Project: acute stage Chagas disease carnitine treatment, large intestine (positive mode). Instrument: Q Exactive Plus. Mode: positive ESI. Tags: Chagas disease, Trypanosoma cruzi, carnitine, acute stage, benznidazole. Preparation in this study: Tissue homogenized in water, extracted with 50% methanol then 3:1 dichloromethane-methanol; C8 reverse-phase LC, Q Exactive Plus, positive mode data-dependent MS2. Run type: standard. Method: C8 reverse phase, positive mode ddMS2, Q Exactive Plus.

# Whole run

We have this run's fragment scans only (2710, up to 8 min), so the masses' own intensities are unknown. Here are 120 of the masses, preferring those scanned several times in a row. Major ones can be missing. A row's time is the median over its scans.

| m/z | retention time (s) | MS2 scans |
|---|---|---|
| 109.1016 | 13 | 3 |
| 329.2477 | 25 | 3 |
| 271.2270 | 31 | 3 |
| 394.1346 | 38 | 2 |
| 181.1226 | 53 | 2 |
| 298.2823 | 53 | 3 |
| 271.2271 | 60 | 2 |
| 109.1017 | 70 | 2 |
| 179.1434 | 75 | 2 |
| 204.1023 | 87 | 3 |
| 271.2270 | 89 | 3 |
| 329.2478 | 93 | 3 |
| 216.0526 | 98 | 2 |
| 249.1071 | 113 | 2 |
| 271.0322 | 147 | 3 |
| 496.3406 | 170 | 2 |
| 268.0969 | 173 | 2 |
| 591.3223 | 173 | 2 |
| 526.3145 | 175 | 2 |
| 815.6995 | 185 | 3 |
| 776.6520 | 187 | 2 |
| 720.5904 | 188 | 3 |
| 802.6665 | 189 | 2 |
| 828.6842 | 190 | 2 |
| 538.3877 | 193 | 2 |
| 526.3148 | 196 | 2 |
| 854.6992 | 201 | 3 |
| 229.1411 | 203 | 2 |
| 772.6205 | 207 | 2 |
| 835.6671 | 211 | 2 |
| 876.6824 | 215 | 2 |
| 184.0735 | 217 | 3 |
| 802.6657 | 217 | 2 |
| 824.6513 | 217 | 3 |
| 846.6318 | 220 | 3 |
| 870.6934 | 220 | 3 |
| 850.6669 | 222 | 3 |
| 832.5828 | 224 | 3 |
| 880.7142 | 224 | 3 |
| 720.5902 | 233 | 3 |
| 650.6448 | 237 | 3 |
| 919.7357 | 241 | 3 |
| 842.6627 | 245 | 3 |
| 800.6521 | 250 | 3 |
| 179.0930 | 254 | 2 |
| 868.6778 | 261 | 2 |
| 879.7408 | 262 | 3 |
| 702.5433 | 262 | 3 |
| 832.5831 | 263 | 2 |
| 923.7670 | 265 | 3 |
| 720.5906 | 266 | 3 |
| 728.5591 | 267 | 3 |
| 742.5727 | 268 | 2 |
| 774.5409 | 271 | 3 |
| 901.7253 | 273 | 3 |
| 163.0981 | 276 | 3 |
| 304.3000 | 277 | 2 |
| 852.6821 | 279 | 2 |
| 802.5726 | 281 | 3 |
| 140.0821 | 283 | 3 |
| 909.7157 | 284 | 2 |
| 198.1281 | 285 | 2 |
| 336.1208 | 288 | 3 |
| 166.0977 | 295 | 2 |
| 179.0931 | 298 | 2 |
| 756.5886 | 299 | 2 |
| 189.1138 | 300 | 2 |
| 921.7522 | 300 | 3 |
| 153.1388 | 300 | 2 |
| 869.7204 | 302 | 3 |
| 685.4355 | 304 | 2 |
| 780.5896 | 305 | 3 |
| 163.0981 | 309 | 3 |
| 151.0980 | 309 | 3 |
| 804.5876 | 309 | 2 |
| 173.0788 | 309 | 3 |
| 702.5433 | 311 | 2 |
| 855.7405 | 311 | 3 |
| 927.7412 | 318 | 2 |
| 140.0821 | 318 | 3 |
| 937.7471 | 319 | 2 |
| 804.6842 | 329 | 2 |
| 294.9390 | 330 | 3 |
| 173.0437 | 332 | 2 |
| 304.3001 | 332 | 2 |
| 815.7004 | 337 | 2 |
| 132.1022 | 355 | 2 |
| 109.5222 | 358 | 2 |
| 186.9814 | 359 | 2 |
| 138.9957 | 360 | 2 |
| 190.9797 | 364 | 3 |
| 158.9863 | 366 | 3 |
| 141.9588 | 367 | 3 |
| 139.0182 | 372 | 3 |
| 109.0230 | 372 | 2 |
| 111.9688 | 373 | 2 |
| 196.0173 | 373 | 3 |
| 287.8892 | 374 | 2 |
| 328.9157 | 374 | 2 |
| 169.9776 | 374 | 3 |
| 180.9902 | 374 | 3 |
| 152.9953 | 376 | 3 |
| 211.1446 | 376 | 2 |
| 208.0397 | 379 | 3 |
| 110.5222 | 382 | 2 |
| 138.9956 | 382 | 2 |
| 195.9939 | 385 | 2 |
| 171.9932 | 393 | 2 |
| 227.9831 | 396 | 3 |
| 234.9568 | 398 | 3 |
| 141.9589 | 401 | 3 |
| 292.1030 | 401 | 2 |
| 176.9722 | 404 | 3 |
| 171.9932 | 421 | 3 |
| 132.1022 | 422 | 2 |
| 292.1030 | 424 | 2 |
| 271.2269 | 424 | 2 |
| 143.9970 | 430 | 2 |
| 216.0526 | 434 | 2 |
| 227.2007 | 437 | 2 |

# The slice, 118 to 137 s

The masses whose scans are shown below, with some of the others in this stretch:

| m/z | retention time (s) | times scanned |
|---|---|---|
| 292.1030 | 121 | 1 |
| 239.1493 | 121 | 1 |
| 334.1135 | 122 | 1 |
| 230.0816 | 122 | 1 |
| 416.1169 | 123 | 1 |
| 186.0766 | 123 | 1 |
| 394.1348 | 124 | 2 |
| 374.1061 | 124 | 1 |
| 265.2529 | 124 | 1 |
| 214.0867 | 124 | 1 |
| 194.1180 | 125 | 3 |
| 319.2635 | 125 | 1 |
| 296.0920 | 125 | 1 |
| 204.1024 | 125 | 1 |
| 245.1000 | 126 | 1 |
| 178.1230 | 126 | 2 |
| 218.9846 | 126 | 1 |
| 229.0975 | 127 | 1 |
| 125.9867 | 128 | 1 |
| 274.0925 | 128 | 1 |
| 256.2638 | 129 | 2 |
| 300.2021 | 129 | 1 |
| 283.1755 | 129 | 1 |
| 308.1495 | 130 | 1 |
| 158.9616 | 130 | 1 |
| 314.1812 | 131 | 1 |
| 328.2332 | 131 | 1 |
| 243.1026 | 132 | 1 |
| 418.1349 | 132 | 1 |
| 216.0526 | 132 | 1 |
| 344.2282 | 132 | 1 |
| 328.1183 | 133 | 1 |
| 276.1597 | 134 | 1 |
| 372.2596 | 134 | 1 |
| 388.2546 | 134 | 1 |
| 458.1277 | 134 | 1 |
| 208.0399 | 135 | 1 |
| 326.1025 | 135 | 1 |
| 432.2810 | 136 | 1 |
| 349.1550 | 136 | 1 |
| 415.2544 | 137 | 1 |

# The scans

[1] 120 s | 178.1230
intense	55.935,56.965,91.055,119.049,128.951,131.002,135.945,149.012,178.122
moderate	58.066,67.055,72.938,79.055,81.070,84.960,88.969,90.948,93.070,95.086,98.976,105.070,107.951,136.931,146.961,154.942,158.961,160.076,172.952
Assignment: Best ion formula, uncertain: C11H16NO+. Some main peaks are unassigned, so the spectrum may be mixed.

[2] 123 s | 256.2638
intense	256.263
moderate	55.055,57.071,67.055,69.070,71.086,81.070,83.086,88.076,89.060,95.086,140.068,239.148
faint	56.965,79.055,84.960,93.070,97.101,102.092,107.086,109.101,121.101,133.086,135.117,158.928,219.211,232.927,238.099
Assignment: Composition C16H34NO+; not identified further. (p = 0.98).
Fragment ions: 256.263 precursor; 135.117 C10H15+; 121.101 C9H13+; 109.101 C8H13+; 107.086 C8H11+; 97.101 C7H13+; 95.086 C7H11+; 93.070 C7H9+; 83.086 C6H11+; 81.070 C6H9+; 79.055 C6H7+; 71.086 C5H11+; 69.070 C5H9+; 67.055 C5H7+; 57.071 C4H9+; 55.055 C4H7+

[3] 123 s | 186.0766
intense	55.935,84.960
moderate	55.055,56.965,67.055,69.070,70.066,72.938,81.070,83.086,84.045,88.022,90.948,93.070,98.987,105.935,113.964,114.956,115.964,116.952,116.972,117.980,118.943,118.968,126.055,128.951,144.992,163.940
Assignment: Best ion formula, uncertain: C8H12NO4+. This scan alone may not settle the call. Some main peaks are unassigned, so the spectrum may be mixed.

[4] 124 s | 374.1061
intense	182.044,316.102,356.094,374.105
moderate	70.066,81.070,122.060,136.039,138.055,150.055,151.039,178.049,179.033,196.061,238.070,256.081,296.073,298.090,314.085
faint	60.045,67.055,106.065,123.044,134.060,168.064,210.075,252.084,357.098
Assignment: C13H21NNaO10+; most likely C13H21NO10 as [M+Na]+. No structure assigned. This scan alone may not settle the call. (p = 0.88).
Fragment ions: 374.105 precursor; 316.102 C11H19NNaO8+; 314.085 C11H17NNaO8+; 298.090 C11H17NNaO7+; 252.084 C10H15NNaO5+; 210.075 C8H13NNaO4+; 196.061 C9H10NO4+; 179.033 C9H7O4+; 178.049 C9H8NO3+; 168.064 C6H11NNaO3+; 151.039 C8H7O3+; 150.055 C8H8NO2+; 138.055 C7H8NO2+; 136.039 C7H6NO2+; 134.060 C8H8NO+; 123.044 C7H7O2+; 122.060 C7H8NO+; 106.065 C7H8N+; 81.070 C6H9+; 70.066 C4H8N+; 67.055 C5H7+; 60.045 C2H6NO+
Chance of each structure for C13H21NO10 [M+Na]+: N-Acetyl-9-O-acetylneuraminic acid, CC(=O)NC1C(O)CC(O)(C(=O)O)OC1C(O)C(O)COC(C)=O, p=15%; CC(=O)NC1C(OC(C)=O)CC(O)(C(=O)O)OC1C(O)C(O)CO, p=7%; CC(=O)N(C(C)=O)C1C(O)CC(O)(C(=O)O)OC1C(O)C(O)CO, p=4%; 7-O-Acetyl-N-acetylneuraminic acid, CC(=O)NC1C(O)CC(O)(C(=O)O)OC1C(OC(C)=O)C(O)CO, p=3%; none of these, p=71%

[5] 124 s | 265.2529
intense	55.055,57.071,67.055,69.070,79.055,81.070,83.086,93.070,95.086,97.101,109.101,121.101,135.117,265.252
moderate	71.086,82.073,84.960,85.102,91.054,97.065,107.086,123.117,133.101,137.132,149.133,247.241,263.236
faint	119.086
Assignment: Composition C18H33O+; not identified further. (p = 1.00). Class: Fatty Acyls.
Fragment ions: 265.252 precursor; 149.133 C11H17+; 137.132 C10H17+; 135.117 C10H15+; 133.101 C10H13+; 123.117 C9H15+; 121.101 C9H13+; 119.086 C9H11+; 109.101 C8H13+; 107.086 C8H11+; 97.101 C7H13+; 97.065 C6H9O+; 95.086 C7H11+; 93.070 C7H9+; 91.054 C7H7+; 85.102 C6H13+; 83.086 C6H11+; 81.070 C6H9+; 79.055 C6H7+; 71.086 C5H11+; 69.070 C5H9+; 67.055 C5H7+; 57.071 C4H9+; 55.055 C4H7+

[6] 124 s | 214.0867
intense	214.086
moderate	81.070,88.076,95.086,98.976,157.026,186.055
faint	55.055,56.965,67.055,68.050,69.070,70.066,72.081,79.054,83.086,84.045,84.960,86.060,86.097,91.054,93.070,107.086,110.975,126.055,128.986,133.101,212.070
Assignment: Neutral losses: C2H4 to 186.055. Small ions: 93.070 C7H9+, 91.054 C7H7+, 88.076 C4H10NO+, 81.070 C6H9+, 79.054 C6H7+, 72.081 C4H10N+, 68.050 C4H6N+, 67.055 C5H7+, 55.055 C4H7+. Commonly read as 91.054 (benzyl or tropylium), though other structures fit. No formula scored well. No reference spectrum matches.

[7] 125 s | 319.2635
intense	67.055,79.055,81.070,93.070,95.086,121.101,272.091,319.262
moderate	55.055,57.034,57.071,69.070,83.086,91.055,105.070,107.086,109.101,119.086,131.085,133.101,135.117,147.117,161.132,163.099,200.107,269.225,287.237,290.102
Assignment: A weak lead: FA 20:3;O methyl ester, C21H36O3, [M+H-H2O]+. (p = 0.71).
Fragment ions: 319.262 precursor; 287.237 C20H31O+; 161.132 C12H17+; 147.117 C11H15+; 135.117 C10H15+; 133.101 C10H13+; 131.085 C10H11+; 121.101 C9H13+; 119.086 C9H11+; 109.101 C8H13+; 107.086 C8H11+; 105.070 C8H9+; 95.086 C7H11+; 93.070 C7H9+; 91.055 C7H7+; 83.086 C6H11+; 81.070 C6H9+; 79.055 C6H7+; 69.070 C5H9+; 67.055 C5H7+; 57.071 C4H9+; 57.034 C3H5O+; 55.055 C4H7+

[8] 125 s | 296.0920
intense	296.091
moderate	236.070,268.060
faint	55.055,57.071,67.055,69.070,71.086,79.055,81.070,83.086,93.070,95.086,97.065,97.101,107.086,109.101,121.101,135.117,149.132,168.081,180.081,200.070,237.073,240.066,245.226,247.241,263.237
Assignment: Best ion formula, uncertain: C17H14NO4+.

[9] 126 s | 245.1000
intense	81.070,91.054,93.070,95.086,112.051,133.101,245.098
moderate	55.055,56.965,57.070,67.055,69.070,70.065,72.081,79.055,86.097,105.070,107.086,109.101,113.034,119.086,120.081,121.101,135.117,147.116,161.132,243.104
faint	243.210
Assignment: Small ions: 133.101 C10H13+, 121.101 C9H13+, 120.081 C8H10N+, 119.086 C9H11+, 113.034 C4H5N2O2+, 112.051 C4H6N3O+, 107.086 C8H11+, 105.070 C8H9+, 95.086 C7H11+, 93.070 C7H9+, 91.054 C7H7+, 86.097 C5H12N+, 81.070 C6H9+, 79.055 C6H7+, 72.081 C4H10N+, 70.065 C4H8N+, 69.070 C5H9+, 67.055 C5H7+, 57.070 C4H9+, 55.055 C4H7+. Commonly read as 120.081 (phenylalanine immonium), 91.054 (benzyl or tropylium), 86.097 (leucine or isoleucine immonium), though other structures fit. No formula scored well. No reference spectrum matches.

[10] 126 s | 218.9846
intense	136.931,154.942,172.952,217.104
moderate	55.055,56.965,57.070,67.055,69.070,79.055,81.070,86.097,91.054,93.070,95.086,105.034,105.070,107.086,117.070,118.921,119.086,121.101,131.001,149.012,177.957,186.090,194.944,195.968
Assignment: Reads as inorganic or metal-containing ion. This scan alone may not settle the call. (p = 0.78)

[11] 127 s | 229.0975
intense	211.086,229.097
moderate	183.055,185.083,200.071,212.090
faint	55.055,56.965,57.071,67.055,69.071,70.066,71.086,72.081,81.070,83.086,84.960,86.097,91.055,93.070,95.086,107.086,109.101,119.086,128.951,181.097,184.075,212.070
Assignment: C13H13N2O2+; most likely C13H12N2O2 as [M+H]+. No structure assigned. (p = 0.88).
Fragment ions: 229.097 precursor; 212.070 C13H10NO2+; 211.086 C13H11N2O+; 200.071 C12H10NO2+; 185.083 C12H11NO+•; 183.055 C11H7N2O+; 81.070 C6H9+; 70.066 C4H8N+; 69.071 C5H9+; 67.055 C5H7+; 55.055 C4H7+
Chance of each structure for C13H12N2O2 [M+H]+: O=c1c(C=NO)cc2cccc3c2n1CCC3, p=50%; O=c1cc(C=NO)c2cccc3c2n1CCC3, p=4%; none of these, p=46%

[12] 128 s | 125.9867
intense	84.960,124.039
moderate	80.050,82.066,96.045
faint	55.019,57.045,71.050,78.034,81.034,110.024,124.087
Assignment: No formula scored well. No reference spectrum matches.

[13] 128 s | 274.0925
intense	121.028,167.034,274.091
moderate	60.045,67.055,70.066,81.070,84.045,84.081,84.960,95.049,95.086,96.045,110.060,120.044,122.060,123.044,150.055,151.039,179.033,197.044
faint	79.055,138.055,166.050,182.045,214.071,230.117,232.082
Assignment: C11H16NO7+; most likely C11H19NO9 as [M+H-2H2O]+. No structure assigned. (p = 0.89). Class: Organooxygen compounds.
Fragment ions: 274.091 precursor; 232.082 C9H14NO6+; 214.071 C9H12NO5+; 197.044 C9H9O5+; 182.045 C8H8NO4+; 179.033 C9H7O4+; 167.034 C8H7O4+; 166.050 C8H8NO3+; 151.039 C8H7O3+; 150.055 C8H8NO2+; 138.055 C7H8NO2+; 123.044 C7H7O2+; 122.060 C7H8NO+; 121.028 C7H5O2+; 120.044 C7H6NO+; 110.060 C6H8NO+; 96.045 C5H6NO+; 95.086 C7H11+; 95.049 C6H7O+; 84.081 C5H10N+; 84.045 C4H6NO+; 81.070 C6H9+; 79.055 C6H7+; 70.066 C4H8N+; 67.055 C5H7+; 60.045 C2H6NO+

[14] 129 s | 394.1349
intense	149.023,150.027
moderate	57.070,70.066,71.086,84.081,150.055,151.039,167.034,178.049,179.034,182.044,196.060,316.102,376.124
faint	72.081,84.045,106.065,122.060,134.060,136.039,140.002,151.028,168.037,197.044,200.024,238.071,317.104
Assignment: C15H24NO11+; most likely C15H23NO11 as [M+H]+. No structure assigned. (p = 0.81).
Fragment ions: 376.124 C15H22NO10+; 197.044 C9H9O5+; 196.060 C9H10NO4+; 182.044 C8H8NO4+; 179.034 C9H7O4+; 178.049 C9H8NO3+; 167.034 C8H7O4+; 151.039 C8H7O3+; 150.055 C8H8NO2+; 149.023 C8H5O3+; 136.039 C7H6NO2+; 134.060 C8H8NO+; 122.060 C7H8NO+; 106.065 C7H8N+; 84.081 C5H10N+; 84.045 C4H6NO+; 72.081 C4H10N+; 71.086 C5H11+; 70.066 C4H8N+; 57.070 C4H9+
Chance of each structure for C15H23NO11 [M+H]+: CC(=O)NC1C(O)CC(O)(C(=O)O)OC1C(OC(C)=O)C(O)COC(C)=O, p=10%; CC(=O)NC(C(O)CC(=O)C(=O)O)C(O)C(OC(C)=O)C(O)COC(C)=O, p=4%; CC(=O)NC1C(O)CC(O)(C(=O)O)OC1C(O)C(COC(C)=O)OC(C)=O, p=4%; none of these, p=82%

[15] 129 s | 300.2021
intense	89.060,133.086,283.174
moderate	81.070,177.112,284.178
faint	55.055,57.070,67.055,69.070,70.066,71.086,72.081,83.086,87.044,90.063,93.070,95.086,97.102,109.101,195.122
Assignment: Best structure, with high confidence: Hexaethylene glycol, OCCOCCOCCOCCOCCOCCO (C12H26O7, [M+NH4]+). (p = 0.90). Class: Organooxygen compounds.
Fragment ions: 133.086 C6H13O3+ from *CCOCCOCCO; 109.101 C8H13+; 97.102 C7H13+; 95.086 C7H11+; 89.060 C4H9O2+ from *CCOCCO; 83.086 C6H11+; 81.070 C6H9+; 71.086 C5H11+; 69.070 C5H9+; 67.055 C5H7+; 57.070 C4H9+; 55.055 C4H7+
Chance of each structure for C12H26O7 [M+NH4]+: Hexaethylene glycol, OCCOCCOCCOCCOCCOCCO, p=90%; none of these, p=10%

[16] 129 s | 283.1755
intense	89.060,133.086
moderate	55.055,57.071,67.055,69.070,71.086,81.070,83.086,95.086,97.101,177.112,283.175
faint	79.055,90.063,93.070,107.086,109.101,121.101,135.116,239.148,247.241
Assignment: Elutes with scan 15, and the two masses fit one molecule, C12H26O7, as [M+NH4]+ there and [M+H]+ here. Best structure, with high confidence: Hexaethylene glycol, OCCOCCOCCOCCOCCOCCO (C12H26O7, [M+H]+). (p = 0.93). Class: Organooxygen compounds.
Fragment ions: 283.175 precursor; 177.112 C8H17O4+ from *CCOCCOCCOCCO; 133.086 C6H13O3+ from *CCOCCOCCO; 121.101 C9H13+; 109.101 C8H13+; 107.086 C8H11+; 97.101 C7H13+; 95.086 C7H11+; 93.070 C7H9+; 89.060 C4H9O2+ from *CCOCCO; 83.086 C6H11+; 81.070 C6H9+; 79.055 C6H7+; 71.086 C5H11+; 69.070 C5H9+; 67.055 C5H7+; 57.071 C4H9+; 55.055 C4H7+
Chance of each structure for C12H26O7 [M+H]+: Hexaethylene glycol, OCCOCCOCCOCCOCCOCCO, p=93%; none of these, p=7%

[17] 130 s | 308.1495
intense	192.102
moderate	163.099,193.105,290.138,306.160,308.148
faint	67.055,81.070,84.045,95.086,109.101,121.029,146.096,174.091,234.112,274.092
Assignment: C16H22NO5+; most likely C16H21NO5 as [M+H]+. No structure assigned. (p = 0.82).
Fragment ions: 308.148 precursor; 192.102 C11H14NO2+; 174.091 C11H12NO+; 163.099 C10H13NO+•; 121.029 C7H5O2+; 95.086 C7H11+; 84.045 C4H6NO+; 81.070 C6H9+; 67.055 C5H7+

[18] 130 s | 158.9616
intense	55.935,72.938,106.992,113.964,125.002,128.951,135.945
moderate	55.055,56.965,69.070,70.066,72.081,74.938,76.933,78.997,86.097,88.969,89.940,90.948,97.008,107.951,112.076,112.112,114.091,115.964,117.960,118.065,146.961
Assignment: Reads as salt cluster ion. (p = 0.80)

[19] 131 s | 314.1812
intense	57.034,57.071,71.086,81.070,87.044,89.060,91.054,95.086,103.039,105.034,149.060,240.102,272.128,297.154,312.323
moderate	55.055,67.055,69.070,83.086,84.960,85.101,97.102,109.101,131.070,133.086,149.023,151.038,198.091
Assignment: Best ion formula, uncertain: C12H28NO8+. This spectrum alone may not be enough to confirm it. (p = 0.68).
Fragment ions: 151.038 C8H7O3+; 149.060 C9H9O2+; 149.023 C8H5O3+; 133.086 C6H13O3+; 131.070 C6H11O3+; 109.101 C8H13+; 105.034 C7H5O+; 103.039 C4H7O3+; 97.102 C7H13+; 95.086 C7H11+; 91.054 C7H7+; 89.060 C4H9O2+; 87.044 C4H7O2+; 85.101 C6H13+; 83.086 C6H11+; 81.070 C6H9+; 71.086 C5H11+; 69.070 C5H9+; 67.055 C5H7+; 57.071 C4H9+; 57.034 C3H5O+; 55.055 C4H7+

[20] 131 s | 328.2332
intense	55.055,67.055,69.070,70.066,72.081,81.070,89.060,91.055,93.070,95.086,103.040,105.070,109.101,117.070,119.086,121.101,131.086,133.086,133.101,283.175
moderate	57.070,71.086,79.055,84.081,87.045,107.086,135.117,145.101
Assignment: Best ion formula, uncertain: C14H34NO7+. This spectrum alone may not be enough to confirm it. (p = 0.70).
Fragment ions: 283.175 C12H27O7+; 145.101 C11H13+; 135.117 C10H15+; 133.101 C10H13+; 133.086 C6H13O3+; 131.086 C10H11+; 121.101 C9H13+; 119.086 C9H11+; 117.070 C9H9+; 109.101 C8H13+; 107.086 C8H11+; 105.070 C8H9+; 103.040 C4H7O3+; 95.086 C7H11+; 93.070 C7H9+; 91.055 C7H7+; 89.060 C4H9O2+; 87.045 C4H7O2+; 81.070 C6H9+; 79.055 C6H7+; 71.086 C5H11+; 69.070 C5H9+; 67.055 C5H7+; 57.070 C4H9+; 55.055 C4H7+

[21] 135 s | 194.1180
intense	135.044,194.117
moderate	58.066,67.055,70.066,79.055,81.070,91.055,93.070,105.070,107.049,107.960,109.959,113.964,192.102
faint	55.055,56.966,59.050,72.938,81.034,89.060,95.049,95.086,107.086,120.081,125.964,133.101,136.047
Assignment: Composition C11H16NO2+; not identified further. (p = 0.97).
Fragment ions: 194.117 precursor; 135.044 C8H7O2+; 133.101 C10H13+; 120.081 C8H10N+; 107.086 C8H11+; 107.049 C7H7O+; 105.070 C8H9+; 95.086 C7H11+; 95.049 C6H7O+; 93.070 C7H9+; 91.055 C7H7+; 81.070 C6H9+; 81.034 C5H5O+; 79.055 C6H7+; 70.066 C4H8N+; 67.055 C5H7+; 59.050 C3H7O+; 58.066 C3H8N+; 55.055 C4H7+

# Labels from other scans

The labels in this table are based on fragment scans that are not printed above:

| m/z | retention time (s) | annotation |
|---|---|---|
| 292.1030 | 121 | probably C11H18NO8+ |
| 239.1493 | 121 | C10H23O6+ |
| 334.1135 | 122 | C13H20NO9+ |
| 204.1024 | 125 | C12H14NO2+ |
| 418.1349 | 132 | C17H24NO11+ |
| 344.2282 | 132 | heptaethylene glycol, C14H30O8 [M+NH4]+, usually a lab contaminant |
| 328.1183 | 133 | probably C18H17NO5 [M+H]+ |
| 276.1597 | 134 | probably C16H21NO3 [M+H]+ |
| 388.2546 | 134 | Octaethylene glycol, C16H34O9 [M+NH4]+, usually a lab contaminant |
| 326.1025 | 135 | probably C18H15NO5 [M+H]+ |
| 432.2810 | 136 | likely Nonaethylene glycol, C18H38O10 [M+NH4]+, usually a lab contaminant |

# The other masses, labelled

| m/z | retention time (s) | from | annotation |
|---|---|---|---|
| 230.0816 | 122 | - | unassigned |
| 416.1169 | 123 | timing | probably [M+Na]+ of the molecule that gives 394.1348 (C15H23NO11) |
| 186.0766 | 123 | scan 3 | tentatively C8H12NO4+ (the spectrum may be mixed) |
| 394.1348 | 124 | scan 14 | probably C15H23NO11 [M+H]+ |
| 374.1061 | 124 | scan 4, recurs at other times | probably C13H21NO10 [M+Na]+ (perhaps background, or a peak's tail) |
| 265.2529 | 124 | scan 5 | C18H33O+ |
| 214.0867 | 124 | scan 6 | unassigned |
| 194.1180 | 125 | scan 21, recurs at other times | C11H16NO2+ (perhaps background, or a peak's tail) |
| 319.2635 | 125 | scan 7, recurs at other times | tentatively FA 20:3;O methyl ester, C21H36O3 [M+H-H2O]+ (perhaps background, or a peak's tail) |
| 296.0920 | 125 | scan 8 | tentatively C17H14NO4+ |
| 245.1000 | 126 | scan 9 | unassigned |
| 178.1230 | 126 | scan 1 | tentatively C11H16NO+ (the spectrum may be mixed) |
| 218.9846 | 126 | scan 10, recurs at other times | probably an inorganic or metal-containing ion (perhaps background, or a peak's tail) |
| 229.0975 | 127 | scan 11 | probably C13H12N2O2 [M+H]+ |
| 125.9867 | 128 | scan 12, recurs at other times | unassigned (perhaps background, or a peak's tail) |
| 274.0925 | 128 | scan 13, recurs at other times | probably C11H19NO9 [M+H-2H2O]+ (perhaps background, or a peak's tail) |
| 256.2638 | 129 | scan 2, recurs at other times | C16H34NO+ (perhaps background, or a peak's tail) |
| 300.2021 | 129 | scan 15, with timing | probably [M+NH4]+ of the molecule that gives 283.1755 (Hexaethylene glycol), usually a lab contaminant |
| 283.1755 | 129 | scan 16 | Hexaethylene glycol, C12H26O7 [M+H]+, usually a lab contaminant |
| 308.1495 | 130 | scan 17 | probably C16H21NO5 [M+H]+ |
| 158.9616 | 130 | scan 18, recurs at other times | probably a salt cluster ion (perhaps background, or a peak's tail) |
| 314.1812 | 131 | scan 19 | tentatively C12H28NO8+ |
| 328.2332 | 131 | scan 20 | tentatively C14H34NO7+ |
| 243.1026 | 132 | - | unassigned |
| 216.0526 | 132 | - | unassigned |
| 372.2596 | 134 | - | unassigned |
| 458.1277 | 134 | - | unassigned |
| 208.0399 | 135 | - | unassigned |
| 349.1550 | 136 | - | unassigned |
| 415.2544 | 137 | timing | probably [M+H]+ of the molecule that gives 432.2810 (likely Nonaethylene glycol), usually a lab contaminant |

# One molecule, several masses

- At 124 s, 2 masses probably come from one molecule, C15H23NO11: 394.1348 [M+H]+ and 416.1169 [M+Na]+.
- At 129 s, 2 masses probably come from one molecule, Hexaethylene glycol (C12H26O7), usually a lab contaminant: 283.1755 [M+H]+ and 300.2021 [M+NH4]+.
- At 136 s, 2 masses probably come from one molecule, likely Nonaethylene glycol (C18H38O10), usually a lab contaminant: 432.2810 [M+NH4]+ and 415.2544 [M+H]+.